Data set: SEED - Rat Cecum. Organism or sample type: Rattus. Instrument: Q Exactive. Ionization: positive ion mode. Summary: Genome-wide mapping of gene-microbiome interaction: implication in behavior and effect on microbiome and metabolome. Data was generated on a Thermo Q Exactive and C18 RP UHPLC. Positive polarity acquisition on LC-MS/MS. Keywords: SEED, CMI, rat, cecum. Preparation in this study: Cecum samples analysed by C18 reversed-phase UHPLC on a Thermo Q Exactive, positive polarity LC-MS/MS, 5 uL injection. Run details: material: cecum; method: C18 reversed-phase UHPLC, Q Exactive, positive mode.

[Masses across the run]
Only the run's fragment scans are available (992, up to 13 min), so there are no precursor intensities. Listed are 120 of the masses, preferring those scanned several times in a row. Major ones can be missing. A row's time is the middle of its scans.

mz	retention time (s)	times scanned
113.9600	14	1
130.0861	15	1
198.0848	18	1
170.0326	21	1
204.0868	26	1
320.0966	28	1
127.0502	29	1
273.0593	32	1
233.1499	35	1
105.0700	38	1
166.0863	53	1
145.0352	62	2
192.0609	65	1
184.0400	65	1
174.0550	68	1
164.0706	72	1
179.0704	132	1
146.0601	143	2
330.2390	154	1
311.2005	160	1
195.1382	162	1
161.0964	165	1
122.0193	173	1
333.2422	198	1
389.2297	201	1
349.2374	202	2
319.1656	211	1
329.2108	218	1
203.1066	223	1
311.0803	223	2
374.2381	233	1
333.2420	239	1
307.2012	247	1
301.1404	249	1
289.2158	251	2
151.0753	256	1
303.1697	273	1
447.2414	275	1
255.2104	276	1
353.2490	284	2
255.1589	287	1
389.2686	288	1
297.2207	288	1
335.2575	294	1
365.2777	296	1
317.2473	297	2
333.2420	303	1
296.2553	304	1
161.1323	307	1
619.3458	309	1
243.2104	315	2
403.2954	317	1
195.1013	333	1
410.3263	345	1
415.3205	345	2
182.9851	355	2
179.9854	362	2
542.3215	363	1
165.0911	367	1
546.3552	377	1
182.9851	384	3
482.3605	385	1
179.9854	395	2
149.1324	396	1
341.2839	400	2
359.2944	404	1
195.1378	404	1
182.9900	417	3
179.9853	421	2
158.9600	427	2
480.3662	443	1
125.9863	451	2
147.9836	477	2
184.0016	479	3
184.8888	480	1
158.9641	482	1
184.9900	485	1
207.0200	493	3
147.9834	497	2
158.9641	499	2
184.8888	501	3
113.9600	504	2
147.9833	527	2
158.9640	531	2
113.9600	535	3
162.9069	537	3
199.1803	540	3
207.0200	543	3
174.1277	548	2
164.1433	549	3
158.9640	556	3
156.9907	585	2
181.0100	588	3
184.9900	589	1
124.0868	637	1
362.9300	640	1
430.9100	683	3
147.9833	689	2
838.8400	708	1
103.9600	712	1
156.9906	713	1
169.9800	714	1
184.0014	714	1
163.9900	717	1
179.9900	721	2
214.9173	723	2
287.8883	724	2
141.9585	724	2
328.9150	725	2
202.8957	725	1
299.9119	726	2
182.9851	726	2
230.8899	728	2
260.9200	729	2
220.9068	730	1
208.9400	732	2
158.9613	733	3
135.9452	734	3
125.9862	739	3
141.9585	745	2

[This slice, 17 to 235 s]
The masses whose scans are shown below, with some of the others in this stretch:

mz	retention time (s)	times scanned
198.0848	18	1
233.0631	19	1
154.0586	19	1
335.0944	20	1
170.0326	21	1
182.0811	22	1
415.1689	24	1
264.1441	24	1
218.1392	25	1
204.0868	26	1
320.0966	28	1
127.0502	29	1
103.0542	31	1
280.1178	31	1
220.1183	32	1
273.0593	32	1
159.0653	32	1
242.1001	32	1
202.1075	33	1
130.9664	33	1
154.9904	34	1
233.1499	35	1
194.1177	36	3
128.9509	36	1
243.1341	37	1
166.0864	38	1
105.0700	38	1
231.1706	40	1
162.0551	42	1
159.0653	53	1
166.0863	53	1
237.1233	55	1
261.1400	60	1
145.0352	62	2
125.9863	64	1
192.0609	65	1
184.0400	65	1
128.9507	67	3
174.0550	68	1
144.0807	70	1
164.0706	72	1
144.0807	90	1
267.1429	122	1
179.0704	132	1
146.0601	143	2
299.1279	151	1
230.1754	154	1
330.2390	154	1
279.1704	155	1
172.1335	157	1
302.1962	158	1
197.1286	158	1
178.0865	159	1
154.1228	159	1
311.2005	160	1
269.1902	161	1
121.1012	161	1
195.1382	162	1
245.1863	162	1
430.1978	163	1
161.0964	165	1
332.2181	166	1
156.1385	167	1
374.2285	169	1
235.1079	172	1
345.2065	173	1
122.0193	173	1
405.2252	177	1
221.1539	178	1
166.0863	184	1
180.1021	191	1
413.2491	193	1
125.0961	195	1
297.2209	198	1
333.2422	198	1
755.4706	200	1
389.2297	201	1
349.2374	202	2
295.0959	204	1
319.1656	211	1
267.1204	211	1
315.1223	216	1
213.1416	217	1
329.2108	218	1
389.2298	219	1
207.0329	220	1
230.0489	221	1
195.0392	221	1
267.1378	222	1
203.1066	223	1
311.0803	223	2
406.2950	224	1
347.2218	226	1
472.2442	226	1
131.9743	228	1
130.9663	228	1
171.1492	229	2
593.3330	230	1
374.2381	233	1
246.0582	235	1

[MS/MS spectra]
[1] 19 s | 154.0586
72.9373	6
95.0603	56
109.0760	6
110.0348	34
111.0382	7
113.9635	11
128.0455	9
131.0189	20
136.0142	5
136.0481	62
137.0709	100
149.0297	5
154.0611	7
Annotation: Ion C6H8N3O2+, likely [M+H]+ of C6H7N3O2; structure open.

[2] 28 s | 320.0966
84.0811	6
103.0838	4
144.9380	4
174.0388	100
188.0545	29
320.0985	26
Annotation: [M+Na]+ of C11H15N5O5; a weak lead is 2-O-Methylguanosine, COC1C(O)C(CO)OC1n1cnc2c(=O)[nH]c(N)nc21 or something close to it.
Peak formulas, by exact mass: 320.0985 = C11H15N5NaO5+ precursor | 188.0545 = C6H7N5NaO+ | 174.0388 = C5H5N5NaO+ | 84.0811 = C5H10N+
Candidates for C11H15N5O5 [M+Na]+, with the chance of each: 2-O-Methylguanosine, COC1C(O)C(CO)OC1n1cnc2c(=O)[nH]c(N)nc21 (0.24) | CC1(O)C(O)C(CO)OC1n1cnc2c(=O)[nH]c(N)nc21 (0.11) | 3'-O-Methylguanosine, COC1C(CO)OC(n2cnc3c(=O)nc(N)[nH]c32)C1O (0.08) | none of these (0.57)

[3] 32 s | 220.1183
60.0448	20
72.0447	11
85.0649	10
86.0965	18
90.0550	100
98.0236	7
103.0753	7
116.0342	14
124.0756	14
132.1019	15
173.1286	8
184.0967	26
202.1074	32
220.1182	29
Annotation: Putatively pantothenic acid (C9H17NO5, [M+H]+): CC(C)(CO)C(O)C(=O)NCCC(=O)O.
Peak formulas, by exact mass: 220.1182 = C9H18NO5+ precursor | 202.1074 = C9H16NO4+ | 184.0967 = C9H14NO3+ | 124.0756 = C7H10NO+ | 116.0342 = C4H6NO3+ | 103.0753 = C5H11O2+ | 98.0236 = C4H4NO2+ | 90.0550 = C3H8NO2+ | 86.0965 = C5H12N+ | 85.0649 = C5H9O+ | 72.0447 = C3H6NO+

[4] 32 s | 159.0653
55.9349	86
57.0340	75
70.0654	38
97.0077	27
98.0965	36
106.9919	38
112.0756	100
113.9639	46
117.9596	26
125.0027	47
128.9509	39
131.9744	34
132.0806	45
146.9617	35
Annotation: Likely inorganic or metal-containing ion. This scan alone may not settle the call.

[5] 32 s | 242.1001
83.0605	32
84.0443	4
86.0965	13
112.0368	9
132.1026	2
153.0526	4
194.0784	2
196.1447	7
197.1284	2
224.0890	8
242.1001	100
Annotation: Appears at about the same time as scan 3, and together they fit one molecule, C9H17NO5, as [M+H]+ there and [M+Na]+ here. The ion is then C9H17NNaO5+.

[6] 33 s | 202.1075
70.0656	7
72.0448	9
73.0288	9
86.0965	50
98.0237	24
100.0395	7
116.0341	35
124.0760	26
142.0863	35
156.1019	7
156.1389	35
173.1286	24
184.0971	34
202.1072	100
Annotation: Appears at about the same time as scan 3, and together they fit one molecule, C9H17NO5, as [M+H]+ there and [M+H-H2O]+ here. [M+H-H2O]+ of C9H17NO5, probably pantothenic acid, CC(C)(CO)C(O)C(=O)NCCC(=O)O.
Peak formulas, by exact mass: 202.1072 = C9H16NO4+ precursor | 184.0971 = C9H14NO3+ | 156.1019 = C8H14NO2+ | 142.0863 = C7H12NO2+ | 124.0760 = C7H10NO+ | 116.0341 = C4H6NO3+ | 100.0395 = C4H6NO2+ | 98.0237 = C4H4NO2+ | 86.0965 = C5H12N+ | 73.0288 = C3H5O2+ | 72.0448 = C3H6NO+ | 70.0656 = C4H8N+
Candidates for C9H17NO5 [M+H-H2O]+, with the chance of each: pantothenic acid, CC(C)(CO)C(O)C(=O)NCCC(=O)O (0.85) | none of these (0.15)

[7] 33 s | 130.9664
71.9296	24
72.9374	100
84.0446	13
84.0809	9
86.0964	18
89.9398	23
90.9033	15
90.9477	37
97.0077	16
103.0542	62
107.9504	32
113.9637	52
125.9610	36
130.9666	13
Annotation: Probably not a sample metabolite as such: iron adduct ion, FeC2H5NO2+.

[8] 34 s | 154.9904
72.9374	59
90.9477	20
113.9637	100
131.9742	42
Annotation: Likely inorganic or metal-containing ion.

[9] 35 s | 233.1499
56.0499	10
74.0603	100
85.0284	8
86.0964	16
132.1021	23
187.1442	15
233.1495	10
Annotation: Ion C10H21N2O4+, likely [M+H]+ of C10H20N2O4; structure open.
Peak formulas, by exact mass: 233.1495 = C10H21N2O4+ precursor | 187.1442 = C9H19N2O2+ | 132.1021 = C6H14NO2+ | 86.0964 = C5H12N+ | 85.0284 = C4H5O2+ | 74.0603 = C3H8NO+ | 56.0499 = C3H6N+

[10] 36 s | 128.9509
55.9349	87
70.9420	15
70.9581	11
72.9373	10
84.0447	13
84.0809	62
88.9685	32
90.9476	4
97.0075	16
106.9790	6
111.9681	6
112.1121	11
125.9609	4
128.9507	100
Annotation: Likely inorganic or metal-containing ion.

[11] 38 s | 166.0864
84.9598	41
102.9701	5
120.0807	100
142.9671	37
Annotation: [M+H]+ of C9H11NO2, probably Phenylalanine, NC(Cc1ccccc1)C(=O)O. Class: Carboxylic acids and derivatives.
Peak formulas, by exact mass: 120.0807 = C8H10N+ phenylalanine immonium
Candidates for C9H11NO2 [M+H]+, with the chance of each: Phenylalanine, NC(Cc1ccccc1)C(=O)O (0.86) | none of these (0.14)

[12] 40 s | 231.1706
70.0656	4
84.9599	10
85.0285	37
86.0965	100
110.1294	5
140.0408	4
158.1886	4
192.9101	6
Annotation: Best ion formula, uncertain: C11H23N2O3+.
Peak formulas, by exact mass: 86.0965 = C5H12N+ | 85.0285 = C4H5O2+ | 70.0656 = C4H8N+
Candidates for C11H22N2O3 [M+H]+, with the chance of each: Leucylvaline, CC(C)CC(N)C(=O)NC(C(=O)O)C(C)C (0.09) | H-Ile-Val-OH, CCC(C)C(N)C(=O)NC(C(=O)O)C(C)C (0.09) | none of these (0.82)

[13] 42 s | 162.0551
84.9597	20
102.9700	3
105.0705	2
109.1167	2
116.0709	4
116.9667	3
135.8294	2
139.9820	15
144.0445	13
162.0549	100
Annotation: Ion formula C9H8NO2+; adduct and structure open.

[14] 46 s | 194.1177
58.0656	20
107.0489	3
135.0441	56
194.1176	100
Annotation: Tentatively (4-carboxyphenyl)methyl-trimethylazanium, C[N+](C)(C)Cc1ccc(C(=O)O)cc1 (C11H16NO2, [M]+).
Peak formulas, by exact mass: 194.1176 = C11H16NO2+ precursor | 135.0441 = C8H7O2+ | 107.0489 = C7H7O+ | 58.0656 = C3H8N+
Candidates for C11H16NO2 [M]+, with the chance of each: (4-carboxyphenyl)methyl-trimethylazanium, C[N+](C)(C)Cc1ccc(C(=O)O)cc1 (0.58) | (3-carboxyphenyl)methyl-trimethylazanium, C[N+](C)(C)Cc1cccc(C(=O)O)c1 (0.06) | none of these (0.36)

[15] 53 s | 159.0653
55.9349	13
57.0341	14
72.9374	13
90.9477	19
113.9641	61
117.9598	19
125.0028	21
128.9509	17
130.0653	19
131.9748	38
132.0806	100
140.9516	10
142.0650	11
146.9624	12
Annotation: Best ion formula, uncertain: C7H11O4+. This spectrum alone may not be enough to confirm it. Much of the strong signal is not assigned to this ion.

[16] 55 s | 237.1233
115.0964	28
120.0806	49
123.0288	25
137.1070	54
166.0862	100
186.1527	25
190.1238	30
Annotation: Ion C12H17N2O3+, likely [M+H]+ of C12H16N2O3; structure open. This scan alone may not settle the call.
Peak formulas, by exact mass: 166.0862 = C9H12NO2+ | 137.1070 = C8H13N2+ | 120.0806 = C8H10N+

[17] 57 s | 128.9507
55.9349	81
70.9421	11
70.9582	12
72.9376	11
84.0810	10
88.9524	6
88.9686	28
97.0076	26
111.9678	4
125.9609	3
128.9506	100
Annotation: Likely inorganic or metal-containing ion.

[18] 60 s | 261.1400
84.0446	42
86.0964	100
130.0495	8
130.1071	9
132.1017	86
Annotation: Low-mass fragments fit 132.1017 C6H14NO2+, 84.0446 C4H6NO+. Possible markers: 84.0446 (glutamate or glutamine fragment). Formula: undetermined. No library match.

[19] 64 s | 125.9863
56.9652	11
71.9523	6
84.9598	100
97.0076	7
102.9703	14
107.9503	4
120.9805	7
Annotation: Probably not a sample metabolite as such: calcium adduct ion, CaC3H4NO2+.

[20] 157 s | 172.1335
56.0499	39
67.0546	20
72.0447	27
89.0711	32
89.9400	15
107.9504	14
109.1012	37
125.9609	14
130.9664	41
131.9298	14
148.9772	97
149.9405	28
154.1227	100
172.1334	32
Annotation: Tentatively gabapentin, NCC1(CC(=O)O)CCCCC1 (C9H17NO2, [M+H]+).

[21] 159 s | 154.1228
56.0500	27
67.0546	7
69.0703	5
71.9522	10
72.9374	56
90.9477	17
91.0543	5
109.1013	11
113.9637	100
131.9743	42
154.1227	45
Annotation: Appears at about the same time as scan 20, and the two masses fit one molecule, C9H17NO2, as [M+H]+ there and [M+H-H2O]+ here. That would make the ion C9H16NO+.

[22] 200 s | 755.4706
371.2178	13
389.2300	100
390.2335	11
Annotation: Tentatively Arbaprostil, CCCCCC(C)(O)C=CC1C(O)CC(=O)C1CC=CCCCC(=O)O (C21H34O5, [2M+Na]+). Another ion of the same compound would help confirm this.
Peak formulas, by exact mass: 389.2300 = C21H34NaO5+

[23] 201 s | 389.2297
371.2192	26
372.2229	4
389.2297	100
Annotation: Appears at about the same time as scan 22, and together they fit one molecule, C21H34O5, as [2M+Na]+ there and [M+Na]+ here. Tentatively Arbaprostil, CCCCCC(C)(O)C=CC1C(O)CC(=O)C1CC=CCCCC(=O)O (C21H34O5, [M+Na]+). Class: Fatty Acyls.
Peak formulas, by exact mass: 389.2297 = C21H34NaO5+ precursor | 371.2192 = C21H32NaO4+
Candidates for C21H34O5 [M+Na]+, with the chance of each: Arbaprostil, CCCCCC(C)(O)C=CC1C(O)CC(=O)C1CC=CCCCC(=O)O (0.65) | Prostaglandin E2 methyl ester, CCCCCC(O)C=CC1C(O)CC(=O)C1CC=CCCCC(=O)OC (0.04) | CCCCCC(O)C=CC1C(CCCCCCC(=O)O)=C(C=O)CC1O (0.03) | none of these (0.28)

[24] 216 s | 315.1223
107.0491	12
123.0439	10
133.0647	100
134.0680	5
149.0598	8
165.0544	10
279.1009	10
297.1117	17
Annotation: Ion C18H19O5+, likely [M+H]+ of C18H18O5; structure open. Class: Furanoid lignans.
Peak formulas, by exact mass: 297.1117 = C18H17O4+ | 279.1009 = C18H15O3+ | 165.0544 = C9H9O3+ | 149.0598 = C9H9O2+ | 133.0647 = C9H9O+ | 123.0439 = C7H7O2+ | 107.0491 = C7H7O+
Candidates for C18H18O5 [M+H]+, with the chance of each: 5-Hydroxyenterolactone, O=C1OCC(Cc2cccc(O)c2)C1Cc1cc(O)cc(O)c1 (0.26) | 4'-Hydroxyenterolactone, O=C1OCC(Cc2ccc(O)c(O)c2)C1Cc1cccc(O)c1 (0.10) | 4-Hydroxyenterolactone, O=C1OCC(Cc2cccc(O)c2)C1Cc1ccc(O)c(O)c1 (0.08) | 6'-Hydroxyenterolactone, O=C1OCC(Cc2cc(O)ccc2O)C1Cc1cccc(O)c1 (0.04) | 6-Hydroxyenterolactone, O=C1OCC(Cc2cccc(O)c2)C1Cc1cc(O)ccc1O (0.04) | none of these (0.48)

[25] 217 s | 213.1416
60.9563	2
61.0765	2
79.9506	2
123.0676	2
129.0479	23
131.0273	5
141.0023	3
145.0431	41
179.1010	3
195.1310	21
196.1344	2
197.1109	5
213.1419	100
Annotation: Likely inorganic or metal-containing ion. This scan alone may not settle the call.

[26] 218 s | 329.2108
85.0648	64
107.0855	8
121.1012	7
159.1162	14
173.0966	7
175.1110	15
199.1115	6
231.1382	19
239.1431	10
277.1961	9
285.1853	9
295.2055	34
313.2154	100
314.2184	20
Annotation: Ion formula C21H29O3+; adduct and structure open.

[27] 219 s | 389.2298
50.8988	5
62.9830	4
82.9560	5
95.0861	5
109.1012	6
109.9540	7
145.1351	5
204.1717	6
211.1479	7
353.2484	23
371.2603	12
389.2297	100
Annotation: Best ion formula, uncertain: C21H34NaO5+. This scan alone may not settle the call.

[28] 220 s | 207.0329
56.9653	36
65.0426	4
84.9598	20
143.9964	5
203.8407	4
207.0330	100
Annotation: Likely inorganic or metal-containing ion.

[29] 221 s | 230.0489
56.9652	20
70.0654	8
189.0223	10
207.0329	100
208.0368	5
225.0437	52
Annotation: Likely siloxane background ion.

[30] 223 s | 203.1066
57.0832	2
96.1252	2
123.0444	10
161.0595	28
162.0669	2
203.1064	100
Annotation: Ion C13H15O2+, likely [M+H]+ of C13H14O2; structure open.
Peak formulas, by exact mass: 203.1064 = C13H15O2+ precursor | 161.0595 = C10H9O2+ | 123.0444 = C7H7O2+

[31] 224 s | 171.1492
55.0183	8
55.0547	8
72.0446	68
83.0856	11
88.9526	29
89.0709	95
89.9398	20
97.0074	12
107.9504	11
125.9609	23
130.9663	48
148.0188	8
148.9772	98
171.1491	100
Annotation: Best ion formula, uncertain: C9H19N2O+.

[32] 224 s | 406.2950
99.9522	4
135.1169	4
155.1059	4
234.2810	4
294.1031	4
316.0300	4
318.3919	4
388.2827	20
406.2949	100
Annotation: Ion formula C24H40NO4+; adduct and structure open.

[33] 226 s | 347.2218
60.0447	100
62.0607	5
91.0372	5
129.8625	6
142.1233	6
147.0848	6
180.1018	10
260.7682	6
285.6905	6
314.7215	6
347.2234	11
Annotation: Ion formula C21H31O4+; adduct and structure open. This scan alone may not settle the call. Much of the strong signal is not assigned to this ion.

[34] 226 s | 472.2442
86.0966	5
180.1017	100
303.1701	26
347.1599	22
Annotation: Formula candidates: C25H34N3O6+, score 0.52. If right, neutral C25H33N3O6, [M+H]+. Assuming C25H34N3O6+: fragment formulas: 347.1599 C18H23N2O5+, 303.1701 C17H23N2O3+, 180.1017 C10H14NO2+, 86.0966 C5H12N+. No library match.

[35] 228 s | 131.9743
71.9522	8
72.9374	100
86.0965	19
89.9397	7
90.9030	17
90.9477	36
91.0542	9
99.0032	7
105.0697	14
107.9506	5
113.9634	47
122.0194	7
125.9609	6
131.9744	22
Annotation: Likely inorganic or metal-containing ion.

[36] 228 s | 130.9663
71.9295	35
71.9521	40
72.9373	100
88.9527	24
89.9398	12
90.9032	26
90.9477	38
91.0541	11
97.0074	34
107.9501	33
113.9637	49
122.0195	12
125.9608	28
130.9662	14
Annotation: Likely inorganic or metal-containing ion.

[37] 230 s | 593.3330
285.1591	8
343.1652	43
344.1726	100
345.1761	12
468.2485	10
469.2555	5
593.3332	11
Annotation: Ion C33H45N4O6+, likely [M+H]+ of C33H44N4O6; structure open.
Peak formulas, by exact mass: 593.3332 = C33H45N4O6+ precursor | 468.2485 = C26H34N3O5+ | 344.1726 = C19H24N2O4+• | 343.1652 = C19H23N2O4+ | 285.1591 = C17H21N2O2+
Candidates for C33H44N4O6 [M+H]+, with the chance of each: CCC1=C(C)C(Cc2[nH]c(C=C3N=C(CC4NC(=O)C(C)C4CC)C(C)=C3CCC(=O)O)c(CCC(=O)O)c2C)NC1=O (in silico) (0.16) | none of these (0.84)

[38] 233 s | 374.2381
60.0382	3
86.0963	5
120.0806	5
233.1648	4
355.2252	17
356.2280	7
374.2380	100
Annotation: Low-mass fragments fit 120.0806 C8H10N+, 86.0963 C5H12N+. Possible markers: 120.0806 (phenylalanine immonium), 86.0963 (leucine or isoleucine immonium). Formula: undetermined. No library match.

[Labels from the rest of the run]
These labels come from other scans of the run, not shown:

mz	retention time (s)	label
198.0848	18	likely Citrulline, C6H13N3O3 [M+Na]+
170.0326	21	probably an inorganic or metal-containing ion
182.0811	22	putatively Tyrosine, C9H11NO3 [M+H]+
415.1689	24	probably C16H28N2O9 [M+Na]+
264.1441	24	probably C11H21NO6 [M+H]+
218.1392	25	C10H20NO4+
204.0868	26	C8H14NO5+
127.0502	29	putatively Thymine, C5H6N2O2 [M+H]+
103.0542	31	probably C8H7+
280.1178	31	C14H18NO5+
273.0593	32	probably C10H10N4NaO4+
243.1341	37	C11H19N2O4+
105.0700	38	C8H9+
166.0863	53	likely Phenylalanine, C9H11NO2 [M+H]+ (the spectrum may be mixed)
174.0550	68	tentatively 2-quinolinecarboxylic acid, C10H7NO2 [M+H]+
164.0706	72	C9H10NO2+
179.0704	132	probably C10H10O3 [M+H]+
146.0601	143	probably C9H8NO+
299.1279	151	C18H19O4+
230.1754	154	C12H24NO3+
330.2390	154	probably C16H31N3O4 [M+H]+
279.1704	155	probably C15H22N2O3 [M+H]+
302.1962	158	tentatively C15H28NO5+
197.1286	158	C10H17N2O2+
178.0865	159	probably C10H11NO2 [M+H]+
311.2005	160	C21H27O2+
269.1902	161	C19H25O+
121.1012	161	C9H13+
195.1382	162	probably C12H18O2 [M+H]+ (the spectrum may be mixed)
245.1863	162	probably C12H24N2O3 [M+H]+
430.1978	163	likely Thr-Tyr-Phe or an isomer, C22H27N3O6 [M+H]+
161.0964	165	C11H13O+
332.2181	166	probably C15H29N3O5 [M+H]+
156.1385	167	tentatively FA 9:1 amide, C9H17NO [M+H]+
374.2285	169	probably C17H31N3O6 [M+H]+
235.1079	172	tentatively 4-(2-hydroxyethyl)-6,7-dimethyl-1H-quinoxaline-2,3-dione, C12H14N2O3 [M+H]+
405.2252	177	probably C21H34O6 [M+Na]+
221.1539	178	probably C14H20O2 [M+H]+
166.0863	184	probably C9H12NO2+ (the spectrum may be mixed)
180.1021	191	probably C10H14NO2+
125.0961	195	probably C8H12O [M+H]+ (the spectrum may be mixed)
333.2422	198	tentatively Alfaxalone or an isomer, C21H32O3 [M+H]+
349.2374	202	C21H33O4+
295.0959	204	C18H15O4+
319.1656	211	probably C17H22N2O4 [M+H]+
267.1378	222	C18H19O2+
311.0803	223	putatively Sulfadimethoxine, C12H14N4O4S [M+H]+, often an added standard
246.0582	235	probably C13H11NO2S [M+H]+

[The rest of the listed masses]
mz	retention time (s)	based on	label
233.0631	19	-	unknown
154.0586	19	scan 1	probably C6H7N3O2 [M+H]+
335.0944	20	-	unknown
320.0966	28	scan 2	tentatively 2-O-Methylguanosine or an isomer, C11H15N5O5 [M+Na]+
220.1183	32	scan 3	putatively pantothenic acid, C9H17NO5 [M+H]+
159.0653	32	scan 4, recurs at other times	probably an inorganic or metal-containing ion (perhaps background, or a peak's tail)
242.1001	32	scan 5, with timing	probably [M+Na]+ of the molecule that gives 220.1183 (putatively pantothenic acid)
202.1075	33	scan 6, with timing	probably [M+H-H2O]+ of the molecule that gives 220.1183 (putatively pantothenic acid)
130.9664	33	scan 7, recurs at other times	probably an iron adduct ion (perhaps background, or a peak's tail)
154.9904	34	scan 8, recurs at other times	probably an inorganic or metal-containing ion (perhaps background, or a peak's tail)
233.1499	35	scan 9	probably C10H20N2O4 [M+H]+
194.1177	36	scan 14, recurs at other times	tentatively (4-carboxyphenyl)methyl-trimethylazanium, C11H16NO2 [M]+, usually a lab contaminant (perhaps background, or a peak's tail)
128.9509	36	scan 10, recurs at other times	probably an inorganic or metal-containing ion (perhaps background, or a peak's tail)
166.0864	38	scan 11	likely Phenylalanine, C9H11NO2 [M+H]+
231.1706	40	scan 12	tentatively C11H23N2O3+
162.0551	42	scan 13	probably C9H8NO2+
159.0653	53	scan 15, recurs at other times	tentatively C7H11O4+ (the spectrum may be mixed) (perhaps background, or a peak's tail)
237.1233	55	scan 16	probably C12H16N2O3 [M+H]+
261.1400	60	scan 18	unknown
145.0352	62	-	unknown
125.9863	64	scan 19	probably a calcium adduct ion
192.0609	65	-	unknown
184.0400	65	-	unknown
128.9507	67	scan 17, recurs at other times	probably an inorganic or metal-containing ion (perhaps background, or a peak's tail)
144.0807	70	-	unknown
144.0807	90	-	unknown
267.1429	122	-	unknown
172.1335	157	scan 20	tentatively gabapentin, C9H17NO2 [M+H]+
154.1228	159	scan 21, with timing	probably [M+H-H2O]+ of the molecule that gives 172.1335 (tentatively gabapentin)
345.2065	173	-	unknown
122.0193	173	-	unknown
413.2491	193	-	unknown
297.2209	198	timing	probably [M+H-2H2O]+ of the molecule that gives 333.2422 (tentatively Alfaxalone or an isomer)
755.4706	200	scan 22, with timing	probably [2M+Na]+ of the molecule that gives 389.2297 (tentatively Arbaprostil)
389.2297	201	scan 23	tentatively Arbaprostil, C21H34O5 [M+Na]+
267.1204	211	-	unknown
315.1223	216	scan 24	probably C18H18O5 [M+H]+
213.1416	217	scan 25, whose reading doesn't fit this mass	unknown
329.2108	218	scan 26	probably C21H29O3+
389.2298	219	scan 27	tentatively C21H34NaO5+
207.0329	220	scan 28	probably an inorganic or metal-containing ion
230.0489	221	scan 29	probably a siloxane background ion
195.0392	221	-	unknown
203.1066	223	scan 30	probably C13H14O2 [M+H]+
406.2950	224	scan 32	probably C24H40NO4+
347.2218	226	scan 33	probably C21H31O4+ (the spectrum may be mixed)
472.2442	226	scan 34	unknown
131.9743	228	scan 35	probably an inorganic or metal-containing ion
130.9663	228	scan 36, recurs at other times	probably an inorganic or metal-containing ion (perhaps background, or a peak's tail)
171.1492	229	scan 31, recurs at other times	tentatively C9H19N2O+ (perhaps background, or a peak's tail)
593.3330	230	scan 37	probably C33H44N4O6 [M+H]+
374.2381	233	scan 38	unknown

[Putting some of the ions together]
- At 32 s, 3 masses probably come from one molecule, putatively pantothenic acid (C9H17NO5): 220.1183 [M+H]+, 242.1001 [M+Na]+ and 202.1075 [M+H-H2O]+.
- At 157 s, 2 masses probably come from one molecule, tentatively gabapentin (C9H17NO2): 172.1335 [M+H]+ and 154.1228 [M+H-H2O]+.
- At 198 s, 2 masses probably come from one molecule, tentatively Alfaxalone or an isomer (C21H32O3): 333.2422 [M+H]+ and 297.2209 [M+H-2H2O]+.
- At 201 s, 2 masses probably come from one molecule, tentatively Arbaprostil (C21H34O5): 389.2297 [M+Na]+ and 755.4706 [2M+Na]+.